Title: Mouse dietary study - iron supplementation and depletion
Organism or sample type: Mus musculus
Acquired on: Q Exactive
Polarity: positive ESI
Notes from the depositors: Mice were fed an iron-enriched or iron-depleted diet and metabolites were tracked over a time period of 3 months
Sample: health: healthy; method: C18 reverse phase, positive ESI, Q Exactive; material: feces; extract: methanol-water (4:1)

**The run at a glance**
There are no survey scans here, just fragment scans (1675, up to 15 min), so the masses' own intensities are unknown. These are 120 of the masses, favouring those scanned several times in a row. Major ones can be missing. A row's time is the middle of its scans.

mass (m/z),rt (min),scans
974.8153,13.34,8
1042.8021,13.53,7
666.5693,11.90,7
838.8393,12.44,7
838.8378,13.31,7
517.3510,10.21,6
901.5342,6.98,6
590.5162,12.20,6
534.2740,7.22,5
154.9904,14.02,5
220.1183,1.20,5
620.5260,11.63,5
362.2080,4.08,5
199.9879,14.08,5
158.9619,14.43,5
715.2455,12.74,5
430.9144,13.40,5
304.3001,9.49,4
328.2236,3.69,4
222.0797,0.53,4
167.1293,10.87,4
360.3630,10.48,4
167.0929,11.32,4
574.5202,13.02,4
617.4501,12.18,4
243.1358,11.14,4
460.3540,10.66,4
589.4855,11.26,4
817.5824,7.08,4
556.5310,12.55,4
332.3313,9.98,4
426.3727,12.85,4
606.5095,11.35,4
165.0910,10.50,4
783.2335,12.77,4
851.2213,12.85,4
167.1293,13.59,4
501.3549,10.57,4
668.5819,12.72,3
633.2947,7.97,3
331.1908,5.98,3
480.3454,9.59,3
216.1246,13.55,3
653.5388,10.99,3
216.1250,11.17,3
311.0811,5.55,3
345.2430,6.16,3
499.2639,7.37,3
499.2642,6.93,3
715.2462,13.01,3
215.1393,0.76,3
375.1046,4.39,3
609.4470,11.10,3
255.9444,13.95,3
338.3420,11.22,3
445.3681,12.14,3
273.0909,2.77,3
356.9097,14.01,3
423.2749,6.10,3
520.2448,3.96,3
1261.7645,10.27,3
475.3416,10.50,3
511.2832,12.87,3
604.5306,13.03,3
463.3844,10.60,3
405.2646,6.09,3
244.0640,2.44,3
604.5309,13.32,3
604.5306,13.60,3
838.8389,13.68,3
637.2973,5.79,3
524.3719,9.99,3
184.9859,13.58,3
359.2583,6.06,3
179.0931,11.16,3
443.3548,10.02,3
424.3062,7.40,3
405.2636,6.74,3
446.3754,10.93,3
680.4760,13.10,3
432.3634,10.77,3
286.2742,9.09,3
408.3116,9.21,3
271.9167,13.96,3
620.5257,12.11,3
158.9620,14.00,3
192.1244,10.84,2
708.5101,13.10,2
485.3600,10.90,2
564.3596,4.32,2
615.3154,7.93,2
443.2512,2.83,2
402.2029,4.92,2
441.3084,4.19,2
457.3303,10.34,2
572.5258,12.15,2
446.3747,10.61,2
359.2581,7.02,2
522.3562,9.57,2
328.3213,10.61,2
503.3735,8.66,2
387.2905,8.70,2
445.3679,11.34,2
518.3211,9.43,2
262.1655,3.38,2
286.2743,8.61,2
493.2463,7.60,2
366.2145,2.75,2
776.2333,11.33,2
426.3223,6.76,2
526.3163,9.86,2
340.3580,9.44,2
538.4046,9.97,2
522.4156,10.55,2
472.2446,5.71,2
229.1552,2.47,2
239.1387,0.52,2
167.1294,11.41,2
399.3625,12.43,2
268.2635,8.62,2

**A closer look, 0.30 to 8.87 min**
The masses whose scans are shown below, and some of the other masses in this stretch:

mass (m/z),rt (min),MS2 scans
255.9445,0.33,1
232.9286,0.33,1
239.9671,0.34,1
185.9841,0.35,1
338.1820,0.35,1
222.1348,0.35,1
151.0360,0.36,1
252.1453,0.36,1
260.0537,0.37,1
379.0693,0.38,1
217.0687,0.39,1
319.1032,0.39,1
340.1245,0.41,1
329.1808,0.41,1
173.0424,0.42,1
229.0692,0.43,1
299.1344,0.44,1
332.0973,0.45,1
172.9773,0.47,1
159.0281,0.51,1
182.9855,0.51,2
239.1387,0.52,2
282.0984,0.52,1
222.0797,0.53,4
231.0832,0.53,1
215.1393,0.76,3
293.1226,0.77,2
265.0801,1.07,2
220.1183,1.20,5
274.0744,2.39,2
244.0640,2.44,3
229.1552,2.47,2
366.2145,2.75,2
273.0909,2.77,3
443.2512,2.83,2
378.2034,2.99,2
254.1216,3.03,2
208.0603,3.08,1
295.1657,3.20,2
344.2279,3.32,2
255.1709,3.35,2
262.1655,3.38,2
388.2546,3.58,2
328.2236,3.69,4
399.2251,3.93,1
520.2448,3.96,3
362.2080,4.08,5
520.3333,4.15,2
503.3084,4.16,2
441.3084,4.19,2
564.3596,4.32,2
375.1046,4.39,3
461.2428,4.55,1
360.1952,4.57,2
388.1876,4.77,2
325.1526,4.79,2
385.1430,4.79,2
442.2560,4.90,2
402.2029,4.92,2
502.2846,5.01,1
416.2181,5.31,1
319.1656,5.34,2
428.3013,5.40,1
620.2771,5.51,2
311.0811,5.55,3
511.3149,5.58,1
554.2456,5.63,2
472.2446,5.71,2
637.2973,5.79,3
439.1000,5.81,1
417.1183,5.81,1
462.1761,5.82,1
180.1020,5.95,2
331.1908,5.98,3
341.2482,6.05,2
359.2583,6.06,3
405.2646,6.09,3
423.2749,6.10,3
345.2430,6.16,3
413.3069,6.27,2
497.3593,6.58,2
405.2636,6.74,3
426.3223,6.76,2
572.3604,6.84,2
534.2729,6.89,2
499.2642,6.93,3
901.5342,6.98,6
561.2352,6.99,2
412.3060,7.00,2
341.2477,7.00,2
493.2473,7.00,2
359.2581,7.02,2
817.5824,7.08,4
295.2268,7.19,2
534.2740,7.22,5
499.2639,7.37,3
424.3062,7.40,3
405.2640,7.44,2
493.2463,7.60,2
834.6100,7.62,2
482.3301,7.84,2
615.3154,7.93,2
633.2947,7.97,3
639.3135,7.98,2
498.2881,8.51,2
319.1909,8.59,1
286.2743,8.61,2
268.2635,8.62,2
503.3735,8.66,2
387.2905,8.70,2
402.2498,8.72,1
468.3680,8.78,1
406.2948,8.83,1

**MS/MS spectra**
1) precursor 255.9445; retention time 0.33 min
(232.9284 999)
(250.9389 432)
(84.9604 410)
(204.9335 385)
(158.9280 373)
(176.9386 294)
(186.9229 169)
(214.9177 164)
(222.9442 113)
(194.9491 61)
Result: Likely inorganic or metal-containing ion. Estimated probability 0.80.

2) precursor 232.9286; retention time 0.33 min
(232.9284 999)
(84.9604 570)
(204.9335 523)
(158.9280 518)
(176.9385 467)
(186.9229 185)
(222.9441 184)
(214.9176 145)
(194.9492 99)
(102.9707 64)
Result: Likely inorganic or metal-containing ion. Estimated probability 0.80.

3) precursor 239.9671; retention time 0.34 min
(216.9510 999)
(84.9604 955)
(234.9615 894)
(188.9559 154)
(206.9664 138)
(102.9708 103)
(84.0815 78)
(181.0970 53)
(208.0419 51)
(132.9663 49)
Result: Likely inorganic or metal-containing ion. Estimated probability 0.80.

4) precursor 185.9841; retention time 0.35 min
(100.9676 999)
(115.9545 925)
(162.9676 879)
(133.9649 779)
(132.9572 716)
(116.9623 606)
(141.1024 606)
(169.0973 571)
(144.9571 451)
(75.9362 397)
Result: Likely inorganic or metal-containing ion. Estimated probability 0.80.

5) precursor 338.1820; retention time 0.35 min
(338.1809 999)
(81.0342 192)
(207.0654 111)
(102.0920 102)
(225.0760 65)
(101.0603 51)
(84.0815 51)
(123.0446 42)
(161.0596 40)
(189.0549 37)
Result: Likely formula C15H23N5O4 ([M+H]+, ion C15H24N5O4+). A better scan would help confirm this. Estimated probability 0.80.
Fragment ions:
81.0342 C5H5O+
84.0815 C5H10N+
101.0603 C5H9O2+
102.0920 C5H12NO+
123.0446 C7H7O2+
161.0596 C10H9O2+
189.0549 C11H9O3+
207.0654 C11H11O4+
225.0760 C9H11N3O4+•
338.1809 C15H24N5O4+ (precursor)
Chance of each structure for C15H23N5O4 [M+H]+:
Kyotorphin, N=C(N)NCCCC(NC(=O)C(N)Cc1ccc(O)cc1)C(=O)O, p=0.34
other, p=0.66

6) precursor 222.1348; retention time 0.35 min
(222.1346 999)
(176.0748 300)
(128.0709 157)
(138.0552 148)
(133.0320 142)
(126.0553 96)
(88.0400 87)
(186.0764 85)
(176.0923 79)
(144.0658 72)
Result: Losses from the precursor: C2H6O to 176.0923. Low-mass fragments fit 88.0400 C3H6NO2+.

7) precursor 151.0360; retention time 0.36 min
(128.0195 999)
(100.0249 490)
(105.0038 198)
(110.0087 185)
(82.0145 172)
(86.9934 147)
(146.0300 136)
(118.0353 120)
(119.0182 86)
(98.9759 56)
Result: Likely magnesium adduct ion: MgC5H7N2O2+. Estimated probability 0.79.

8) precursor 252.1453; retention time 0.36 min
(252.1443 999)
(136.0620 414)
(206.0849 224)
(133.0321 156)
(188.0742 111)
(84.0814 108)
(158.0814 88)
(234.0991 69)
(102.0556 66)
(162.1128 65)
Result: Best ion formula, uncertain: C10H22NO6+. This spectrum alone may not be enough to confirm it.

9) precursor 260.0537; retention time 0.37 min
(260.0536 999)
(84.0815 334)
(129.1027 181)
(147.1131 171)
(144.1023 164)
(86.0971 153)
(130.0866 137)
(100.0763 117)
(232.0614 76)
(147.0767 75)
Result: Low-mass fragments fit 100.0763 C5H10NO+.

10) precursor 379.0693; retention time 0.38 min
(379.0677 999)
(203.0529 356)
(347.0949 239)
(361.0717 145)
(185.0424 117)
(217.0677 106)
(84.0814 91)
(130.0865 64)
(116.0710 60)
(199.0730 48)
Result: Low-mass fragments fit 130.0865 C6H12NO2+, 116.0710 C5H10NO2+, 84.0814 C5H10N+.

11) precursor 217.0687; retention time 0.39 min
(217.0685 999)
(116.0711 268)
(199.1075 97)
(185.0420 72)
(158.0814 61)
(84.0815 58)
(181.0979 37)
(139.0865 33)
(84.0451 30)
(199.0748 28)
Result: Losses from the precursor: CH4O to 185.0420. Low-mass fragments fit 84.0451 C4H6NO+.

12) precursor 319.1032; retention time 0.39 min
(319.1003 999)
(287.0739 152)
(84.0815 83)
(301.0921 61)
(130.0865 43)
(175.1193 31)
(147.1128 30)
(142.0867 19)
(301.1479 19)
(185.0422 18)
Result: Losses from the precursor: H2O to 301.0921. Low-mass fragments fit 142.0867 C7H12NO2+, 130.0865 C6H12NO2+, 84.0815 C5H10N+.

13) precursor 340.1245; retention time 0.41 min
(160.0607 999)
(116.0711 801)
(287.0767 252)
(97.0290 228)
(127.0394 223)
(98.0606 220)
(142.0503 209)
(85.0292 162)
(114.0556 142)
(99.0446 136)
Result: Composition C12H22NO10+; not identified further. This ion alone may not settle the call. Estimated probability 0.94.
Fragment ions:
85.0292 C4H5O2+
97.0290 C5H5O2+
98.0606 C5H8NO+
99.0446 C5H7O2+
114.0556 C5H8NO2+
116.0711 C5H10NO2+
127.0394 C6H7O3+
142.0503 C6H8NO3+
160.0607 C6H10NO4+
287.0767 C12H15O8+ (2 H2O + NH3 lost)

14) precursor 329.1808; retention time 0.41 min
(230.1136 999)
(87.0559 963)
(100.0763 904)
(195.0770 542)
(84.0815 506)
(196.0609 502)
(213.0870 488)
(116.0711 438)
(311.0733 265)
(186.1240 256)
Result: Likely formula C14H24N4O5 ([M+H]+, ion C14H25N4O5+). Estimated probability 0.96.
Fragment ions:
84.0815 C5H10N+
87.0559 C3H7N2O+
100.0763 C5H10NO+
116.0711 C5H10NO2+
186.1240 C8H16N3O2+
195.0770 C9H11N2O3+
196.0609 C9H10NO4+
213.0870 C9H13N2O4+
230.1136 C9H16N3O4+ (C5H9NO lost)
Chance of each structure for C14H24N4O5 [M+H]+:
Val-Asn-Pro, CC(C)C(N)C(=O)NC(CC(N)=O)C(=O)N1CCCC1C(=O)O, p=0.15
NCCCCC(=O)NC(CC(N)=O)C(=O)N1CCCC1C(=O)O (in silico), p=0.08
other, p=0.77

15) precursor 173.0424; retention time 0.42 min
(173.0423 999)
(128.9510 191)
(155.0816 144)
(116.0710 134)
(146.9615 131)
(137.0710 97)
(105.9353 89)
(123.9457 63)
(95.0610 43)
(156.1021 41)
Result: Not annotated.

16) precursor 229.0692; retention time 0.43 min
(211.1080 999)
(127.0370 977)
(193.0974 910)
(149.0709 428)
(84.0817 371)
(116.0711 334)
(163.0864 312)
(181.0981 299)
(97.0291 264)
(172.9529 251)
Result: No confident match or formula.

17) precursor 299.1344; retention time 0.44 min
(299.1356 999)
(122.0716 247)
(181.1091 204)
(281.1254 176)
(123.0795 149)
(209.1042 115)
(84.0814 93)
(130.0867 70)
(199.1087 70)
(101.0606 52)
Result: Losses from the precursor: H2O to 281.1254. Candidate ion formulas, none certain: C12H19N4O5+ 0.73. Top candidate: [M+H]+ of C12H18N4O5. If C12H19N4O5+: fragments: 281.1254 C12H17N4O4+, 209.1042 C9H13N4O2+, 199.1087 C9H15N2O3+, 181.1091 C8H13N4O+, 130.0867 C6H12NO2+, 122.0716 C6H8N3+, 101.0606 C5H9O2+, 84.0814 C5H10N+.

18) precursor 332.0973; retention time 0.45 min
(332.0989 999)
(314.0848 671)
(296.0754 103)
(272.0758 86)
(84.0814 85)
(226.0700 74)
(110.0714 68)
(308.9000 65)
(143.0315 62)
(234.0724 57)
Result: Tentative: N-acetylneuraminate (C11H19NO9, [M+Na]+), CC(O)=NC1C(O)CC(O)(C(=O)O)OC1C(O)C(O)CO, or a close isomer. Belongs to Organic oxygen compounds / Organooxygen compounds.
Fragment ions:
143.0315 C4H8NaO4+
226.0700 C8H13NNaO5+
272.0758 C9H15NNaO7+ (C2H4O2 lost)
314.0848 C11H17NNaO8+ (H2O lost)
332.0989 C11H19NNaO9+ (precursor)

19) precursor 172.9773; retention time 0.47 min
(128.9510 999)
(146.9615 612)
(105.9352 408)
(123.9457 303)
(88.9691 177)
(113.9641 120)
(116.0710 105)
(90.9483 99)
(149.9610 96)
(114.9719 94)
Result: Likely inorganic or metal-containing ion. Estimated probability 0.80.

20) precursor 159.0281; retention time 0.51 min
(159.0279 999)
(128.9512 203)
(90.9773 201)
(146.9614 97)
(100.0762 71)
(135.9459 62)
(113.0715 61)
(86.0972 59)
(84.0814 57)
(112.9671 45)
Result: Likely inorganic or metal-containing ion. Estimated probability 0.80.

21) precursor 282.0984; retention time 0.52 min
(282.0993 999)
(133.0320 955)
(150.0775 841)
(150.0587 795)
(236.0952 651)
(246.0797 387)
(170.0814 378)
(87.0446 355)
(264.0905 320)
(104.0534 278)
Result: Low-mass fragments fit 87.0446 C4H7O2+.

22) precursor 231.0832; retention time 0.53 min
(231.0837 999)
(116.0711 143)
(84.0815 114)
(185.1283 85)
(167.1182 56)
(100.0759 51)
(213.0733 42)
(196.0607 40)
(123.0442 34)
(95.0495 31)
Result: Losses from the precursor: H2O to 213.0733. Low-mass fragments fit 95.0495 C6H7O+.

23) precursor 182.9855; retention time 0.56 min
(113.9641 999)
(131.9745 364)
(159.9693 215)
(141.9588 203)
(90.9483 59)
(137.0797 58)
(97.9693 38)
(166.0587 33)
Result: Likely inorganic or metal-containing ion. Estimated probability 0.80.

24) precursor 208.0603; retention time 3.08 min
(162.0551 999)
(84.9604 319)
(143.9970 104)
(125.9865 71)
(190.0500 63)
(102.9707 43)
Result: Likely formula C10H9NO4 ([M+H]+, ion C10H10NO4+). Estimated probability 0.95. Class: Indoles and derivatives.
Fragment ions:
162.0551 C9H8NO2+ (CH2O2 lost)
190.0500 C10H8NO3+ (H2O lost)
Chance of each structure for C10H9NO4 [M+H]+:
2-(6-hydroxy-2-oxo-1,3-dihydroindol-3-yl)acetic acid, O=C(O)CC1C(=O)Nc2cc(O)ccc21, p=0.09
2-(7-hydroxy-2-oxo-1,3-dihydroindol-3-yl)acetic acid, O=C(O)CC1C(=O)Nc2c(O)cccc21, p=0.06
2-(5-hydroxy-2-oxo-1,3-dihydroindol-3-yl)acetic acid, O=C(O)CC1C(=O)Nc2ccc(O)cc21 (in silico), p=0.04
2-(5,6-dihydroxy-1H-indol-3-yl)acetic acid, O=C(O)Cc1c[nH]c2cc(O)c(O)cc12, p=0.03
other, p=0.78

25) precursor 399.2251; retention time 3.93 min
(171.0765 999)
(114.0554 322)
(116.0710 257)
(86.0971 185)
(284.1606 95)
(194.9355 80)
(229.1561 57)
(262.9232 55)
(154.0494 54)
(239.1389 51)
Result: Likely formula C18H30N4O6 ([M+H]+, ion C18H31N4O6+). Estimated probability 0.99.
Fragment ions:
86.0971 C5H12N+
114.0554 C5H8NO2+
116.0710 C5H10NO2+
154.0494 C7H8NO3+
171.0765 C7H11N2O3+
229.1561 C11H21N2O3+
239.1389 C12H19N2O3+
284.1606 C13H22N3O4+

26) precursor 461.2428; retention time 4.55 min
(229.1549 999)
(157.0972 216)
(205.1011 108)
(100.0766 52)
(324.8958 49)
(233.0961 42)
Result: Likely formula C20H36N4O6S ([M+H]+, ion C20H37N4O6S+). Estimated probability 0.97. Class: Carboxylic acids and derivatives.
Fragment ions:
100.0766 C5H10NO+
157.0972 C7H13N2O2+
229.1549 C11H21N2O3+
Chance of each structure for C20H36N4O6S [M+H]+:
CCC(C)C(NC(=O)C1CCCN1C(=O)C(CCSC)NC(=O)C(N)C(C)O)C(=O)O (in silico), p=0.13
CSCCC(NC(=O)C(N)C(C)O)C(=O)N1CCCC1C(=O)NC(CC(C)C)C(=O)O (in silico), p=0.06
other, p=0.81

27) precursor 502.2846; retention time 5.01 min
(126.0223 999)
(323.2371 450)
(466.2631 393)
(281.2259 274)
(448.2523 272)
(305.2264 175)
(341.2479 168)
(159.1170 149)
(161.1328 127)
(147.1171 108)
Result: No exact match. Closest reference: Taurocholic acid, CC(CCC(O)=NCCS(=O)(=O)O)C1CCC2C3C(O)CC4CC(O)CCC4(C)C3CC(O)C12C ([M+H]+ 516.2990), shifted by -14.0157 (-CH2). Formula C25H43NO7S, [M+H]+. The link is tentative.
Fragment ions:
126.0223 C2H8NO3S+
147.1171 C11H15+
159.1170 C12H15+
161.1328 C12H17+
305.2264 C23H29+
323.2371 C23H31O+
448.2523 C25H38NO4S+ (3 H2O lost)

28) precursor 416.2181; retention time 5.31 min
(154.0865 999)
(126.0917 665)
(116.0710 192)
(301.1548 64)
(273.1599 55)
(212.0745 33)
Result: Likely formula C22H29N3O5 ([M+H]+, ion C22H30N3O5+). Estimated probability 1.00.
Fragment ions:
116.0710 C5H10NO2+
126.0917 C7H12NO+
154.0865 C8H12NO2+
273.1599 C16H21N2O2+
301.1548 C17H21N2O3+

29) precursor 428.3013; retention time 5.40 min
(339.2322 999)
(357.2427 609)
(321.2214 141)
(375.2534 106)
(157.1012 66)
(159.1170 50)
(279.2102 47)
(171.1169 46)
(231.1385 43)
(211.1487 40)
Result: Likely formula C23H38O6 ([M+NH4]+, ion C23H42NO6+). Estimated probability 0.96. Class: Steroids and steroid derivatives.
Fragment ions:
157.1012 C12H13+
159.1170 C12H15+
171.1169 C13H15+
211.1487 C16H19+
231.1385 C15H19O2+
279.2102 C21H27+
339.2322 C23H31O2+
357.2427 C23H33O3+
375.2534 C23H35O4+ (2 H2O + NH3 lost)

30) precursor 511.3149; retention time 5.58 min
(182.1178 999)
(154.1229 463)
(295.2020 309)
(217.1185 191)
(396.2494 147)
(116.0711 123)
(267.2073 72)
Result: Likely formula C25H42N4O7 ([M+H]+, ion C25H43N4O7+). Estimated probability 0.92. Class: Polypeptides.
Fragment ions:
116.0711 C5H10NO2+
154.1229 C9H16NO+
182.1178 C10H16NO2+
217.1185 C9H17N2O4+
267.2073 C15H27N2O2+
295.2020 C16H27N2O3+
396.2494 C20H34N3O5+

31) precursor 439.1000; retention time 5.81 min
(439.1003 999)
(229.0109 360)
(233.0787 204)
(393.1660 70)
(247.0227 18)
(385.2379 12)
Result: [M+Na]+ of C21H20O9; a weak lead is Cleomiscosin C, COc1cc(C2Oc3c(OC)cc4ccc(=O)oc4c3OC2CO)cc(OC)c1O or something close to it. Estimated probability 0.52.
Fragment ions:
229.0109 C10H6NaO5+
233.0787 C11H14NaO4+
247.0227 C10H8NaO6+
439.1003 C21H20NaO9+ (precursor)
Chance of each structure for C21H20O9 [M+Na]+:
Cleomiscosin C, COc1cc(C2Oc3c(OC)cc4ccc(=O)oc4c3OC2CO)cc(OC)c1O, p=0.18
Aleuritin, COc1cc(C2Oc3c(OC)cc4oc(=O)ccc4c3OC2CO)cc(OC)c1O, p=0.12
Clemiscosin D, COc1cc(C2Oc3c(c(OC)cc4ccc(=O)oc34)OC2CO)cc(OC)c1O, p=0.06
other, p=0.64

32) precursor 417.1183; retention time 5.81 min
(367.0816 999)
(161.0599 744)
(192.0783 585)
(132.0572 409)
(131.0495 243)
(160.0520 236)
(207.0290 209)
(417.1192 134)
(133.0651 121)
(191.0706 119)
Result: Comes out with scan 31, and the two masses fit one molecule, C21H20O9, as [M+Na]+ there and [M+H]+ here. The ion is then C21H21O9+.
Fragment ions:
131.0495 C9H7O+
132.0572 C9H8O+•
133.0651 C9H9O+
160.0520 C10H8O2+•
161.0599 C10H9O2+
191.0706 C11H11O3+
192.0783 C11H12O3+•
207.0290 C10H7O5+
367.0816 C20H15O7+
417.1192 C21H21O9+ (precursor)

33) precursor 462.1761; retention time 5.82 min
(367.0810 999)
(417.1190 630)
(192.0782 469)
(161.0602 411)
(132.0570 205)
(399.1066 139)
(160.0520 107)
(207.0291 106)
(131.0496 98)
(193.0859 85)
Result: Composition C23H28NO9+; not identified further. Estimated probability 0.98.
Fragment ions:
131.0496 C9H7O+
132.0570 C9H8O+•
160.0520 C10H8O2+•
161.0602 C10H9O2+
192.0782 C11H12O3+•
193.0859 C11H13O3+
207.0291 C10H7O5+
367.0810 C20H15O7+
399.1066 C21H19O8+
417.1190 C21H21O9+ (C2H7N lost)

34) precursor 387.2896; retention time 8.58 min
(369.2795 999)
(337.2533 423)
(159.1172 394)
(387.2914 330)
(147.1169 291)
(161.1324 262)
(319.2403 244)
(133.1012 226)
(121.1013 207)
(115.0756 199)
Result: Composition C25H39O3+; not identified further. Estimated probability 1.00.
Fragment ions:
115.0756 C6H11O2+
121.1013 C9H13+
133.1012 C10H13+
147.1169 C11H15+
159.1172 C12H15+
161.1324 C12H17+
337.2533 C24H33O+
369.2795 C25H37O2+ (H2O lost)
387.2914 C25H39O3+ (precursor)

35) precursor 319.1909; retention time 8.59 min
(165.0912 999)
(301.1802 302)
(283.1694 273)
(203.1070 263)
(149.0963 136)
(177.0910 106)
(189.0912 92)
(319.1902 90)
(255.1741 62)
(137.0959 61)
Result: Composition C19H27O4+; not identified further. Estimated probability 1.00.
Fragment ions:
137.0959 C9H13O+
149.0963 C10H13O+
165.0912 C10H13O2+
177.0910 C11H13O2+
189.0912 C12H13O2+
203.1070 C13H15O2+
255.1741 C18H23O+ (CH2O2 + H2O lost)
283.1694 C19H23O2+ (2 H2O lost)
301.1802 C19H25O3+ (H2O lost)
319.1902 C19H27O4+ (precursor)

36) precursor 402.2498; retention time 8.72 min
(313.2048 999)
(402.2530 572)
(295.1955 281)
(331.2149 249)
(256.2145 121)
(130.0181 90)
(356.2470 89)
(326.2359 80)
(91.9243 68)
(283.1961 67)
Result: Unknown.

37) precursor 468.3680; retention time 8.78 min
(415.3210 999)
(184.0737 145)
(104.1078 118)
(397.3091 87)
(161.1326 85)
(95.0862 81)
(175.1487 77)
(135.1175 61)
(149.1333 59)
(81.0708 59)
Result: Composition C27H50NO5+; not identified further. Estimated probability 1.00. Class: Steroids and steroid derivatives.
Fragment ions:
81.0708 C6H9+
95.0862 C7H11+
135.1175 C10H15+
149.1333 C11H17+
161.1326 C12H17+
175.1487 C13H19+
397.3091 C27H41O2+
415.3210 C27H43O3+ (2 H2O + NH3 lost)

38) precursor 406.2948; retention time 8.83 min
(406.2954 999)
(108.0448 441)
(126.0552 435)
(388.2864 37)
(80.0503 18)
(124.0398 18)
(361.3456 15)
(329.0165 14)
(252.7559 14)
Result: Likely formula C24H39NO4 ([M+H]+, ion C24H40NO4+). Estimated probability 0.88.
Fragment ions:
80.0503 C5H6N+
108.0448 C6H6NO+
124.0398 C6H6NO2+
126.0552 C6H8NO2+
388.2864 C24H38NO3+ (H2O lost)
406.2954 C24H40NO4+ (precursor)

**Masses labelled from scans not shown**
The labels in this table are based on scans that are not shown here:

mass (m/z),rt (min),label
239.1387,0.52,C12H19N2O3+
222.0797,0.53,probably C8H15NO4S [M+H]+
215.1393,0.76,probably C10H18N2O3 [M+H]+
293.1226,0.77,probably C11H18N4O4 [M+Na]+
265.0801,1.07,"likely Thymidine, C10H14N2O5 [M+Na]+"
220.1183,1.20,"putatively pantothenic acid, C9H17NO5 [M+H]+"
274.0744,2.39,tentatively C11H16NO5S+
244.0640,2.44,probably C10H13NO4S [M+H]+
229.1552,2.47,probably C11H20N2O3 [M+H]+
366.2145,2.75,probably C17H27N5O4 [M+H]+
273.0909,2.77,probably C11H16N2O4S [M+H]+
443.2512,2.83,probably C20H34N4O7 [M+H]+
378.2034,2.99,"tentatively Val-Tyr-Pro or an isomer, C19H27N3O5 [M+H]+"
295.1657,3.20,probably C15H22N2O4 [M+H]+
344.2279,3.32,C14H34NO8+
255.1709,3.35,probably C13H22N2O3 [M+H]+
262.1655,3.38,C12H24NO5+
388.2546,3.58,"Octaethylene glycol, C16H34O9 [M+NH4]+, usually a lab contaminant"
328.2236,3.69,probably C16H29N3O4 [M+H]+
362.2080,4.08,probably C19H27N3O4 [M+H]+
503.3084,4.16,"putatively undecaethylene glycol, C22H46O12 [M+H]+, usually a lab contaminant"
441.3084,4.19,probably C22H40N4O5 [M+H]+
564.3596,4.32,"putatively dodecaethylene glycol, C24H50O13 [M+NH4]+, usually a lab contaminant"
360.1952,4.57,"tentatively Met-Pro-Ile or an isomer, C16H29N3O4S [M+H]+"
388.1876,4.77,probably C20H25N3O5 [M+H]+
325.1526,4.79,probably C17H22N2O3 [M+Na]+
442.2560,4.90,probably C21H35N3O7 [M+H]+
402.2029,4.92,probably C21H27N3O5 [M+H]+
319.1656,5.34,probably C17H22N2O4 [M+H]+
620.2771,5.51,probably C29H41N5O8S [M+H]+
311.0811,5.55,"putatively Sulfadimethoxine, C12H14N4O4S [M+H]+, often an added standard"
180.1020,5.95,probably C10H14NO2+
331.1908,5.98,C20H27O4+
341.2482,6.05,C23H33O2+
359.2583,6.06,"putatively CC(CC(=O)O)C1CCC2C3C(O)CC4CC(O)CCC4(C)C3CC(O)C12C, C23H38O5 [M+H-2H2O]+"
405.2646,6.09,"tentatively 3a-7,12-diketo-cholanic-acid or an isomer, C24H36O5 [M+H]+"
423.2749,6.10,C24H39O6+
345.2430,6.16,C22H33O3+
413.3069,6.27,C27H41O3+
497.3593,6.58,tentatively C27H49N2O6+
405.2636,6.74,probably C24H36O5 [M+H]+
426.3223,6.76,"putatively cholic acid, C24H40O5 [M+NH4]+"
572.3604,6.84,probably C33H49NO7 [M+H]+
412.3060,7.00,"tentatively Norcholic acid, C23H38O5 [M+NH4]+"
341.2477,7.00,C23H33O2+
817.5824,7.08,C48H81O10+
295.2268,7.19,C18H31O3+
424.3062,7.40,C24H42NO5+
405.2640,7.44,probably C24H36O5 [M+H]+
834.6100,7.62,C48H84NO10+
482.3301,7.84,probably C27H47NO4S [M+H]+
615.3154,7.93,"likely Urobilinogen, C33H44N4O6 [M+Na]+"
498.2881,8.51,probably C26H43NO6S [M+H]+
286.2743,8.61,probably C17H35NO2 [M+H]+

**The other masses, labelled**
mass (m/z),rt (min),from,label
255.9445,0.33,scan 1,probably an inorganic or metal-containing ion
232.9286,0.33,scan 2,probably an inorganic or metal-containing ion
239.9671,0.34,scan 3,probably an inorganic or metal-containing ion
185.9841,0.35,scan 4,probably an inorganic or metal-containing ion
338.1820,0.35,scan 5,probably C15H23N5O4 [M+H]+
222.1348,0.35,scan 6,unassigned
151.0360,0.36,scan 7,probably a magnesium adduct ion
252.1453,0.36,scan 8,tentatively C10H22NO6+
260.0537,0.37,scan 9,unassigned
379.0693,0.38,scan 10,unassigned
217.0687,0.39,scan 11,unassigned
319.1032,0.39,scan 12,unassigned
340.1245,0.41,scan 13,probably C12H22NO10+
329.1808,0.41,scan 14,probably C14H24N4O5 [M+H]+
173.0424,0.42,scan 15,unassigned
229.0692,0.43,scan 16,unassigned
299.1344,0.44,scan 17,unassigned
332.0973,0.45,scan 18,"tentatively N-acetylneuraminate or an isomer, C11H19NO9 [M+Na]+"
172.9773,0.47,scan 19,probably an inorganic or metal-containing ion
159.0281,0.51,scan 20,probably an inorganic or metal-containing ion
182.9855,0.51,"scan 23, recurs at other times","probably an inorganic or metal-containing ion (perhaps background, or a peak's tail)"
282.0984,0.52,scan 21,unassigned
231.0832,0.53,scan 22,unassigned
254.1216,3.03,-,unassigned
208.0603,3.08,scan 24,probably C10H9NO4 [M+H]+
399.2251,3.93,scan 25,probably C18H30N4O6 [M+H]+
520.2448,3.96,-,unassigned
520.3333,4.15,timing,"probably [M+NH4]+ of the molecule that gives 503.3084 (putatively undecaethylene glycol), usually a lab contaminant"
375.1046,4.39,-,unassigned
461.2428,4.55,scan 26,probably C20H36N4O6S [M+H]+
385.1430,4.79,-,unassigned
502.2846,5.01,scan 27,probably C25H43NO7S [M+H]+
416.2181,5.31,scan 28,probably C22H29N3O5 [M+H]+
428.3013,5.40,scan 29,probably C23H38O6 [M+NH4]+
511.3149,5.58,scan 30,probably C25H42N4O7 [M+H]+
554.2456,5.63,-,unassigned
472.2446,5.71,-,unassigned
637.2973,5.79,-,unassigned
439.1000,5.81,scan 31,"tentatively Cleomiscosin C or an isomer, C21H20O9 [M+Na]+"
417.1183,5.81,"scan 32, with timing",probably [M+H]+ of the molecule that gives 439.1000 (tentatively Cleomiscosin C or an isomer)
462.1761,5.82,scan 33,C23H28NO9+
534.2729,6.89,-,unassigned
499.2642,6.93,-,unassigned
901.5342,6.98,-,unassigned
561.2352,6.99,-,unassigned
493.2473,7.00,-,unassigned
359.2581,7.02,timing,probably [M+H-2H2O]+ of the molecule that gives 412.3060 (tentatively Norcholic acid)
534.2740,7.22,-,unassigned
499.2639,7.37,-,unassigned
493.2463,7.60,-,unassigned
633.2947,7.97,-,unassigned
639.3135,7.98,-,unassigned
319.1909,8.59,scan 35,C19H27O4+
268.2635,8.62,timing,probably [M+H-H2O]+ of the molecule that gives 286.2743 (C17H35NO2)
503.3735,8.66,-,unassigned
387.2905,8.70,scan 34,C25H39O3+
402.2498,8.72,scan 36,unassigned
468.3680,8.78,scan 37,C27H50NO5+
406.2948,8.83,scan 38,probably C24H39NO4 [M+H]+

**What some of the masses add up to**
- At 4.16 min, 2 masses probably come from one molecule, putatively undecaethylene glycol (C22H46O12), usually a lab contaminant: 503.3084 [M+H]+ and 520.3333 [M+NH4]+.
- At 5.81 min, 2 masses probably come from one molecule, tentatively Cleomiscosin C or an isomer (C21H20O9): 439.1000 [M+Na]+ and 417.1183 [M+H]+.
- At 7.00 min, 2 masses probably come from one molecule, tentatively Norcholic acid (C23H38O5): 412.3060 [M+NH4]+ and 359.2581 [M+H-2H2O]+.
- At 8.61 min, 2 masses probably come from one molecule, C17H35NO2: 286.2743 [M+H]+ and 268.2635 [M+H-H2O]+.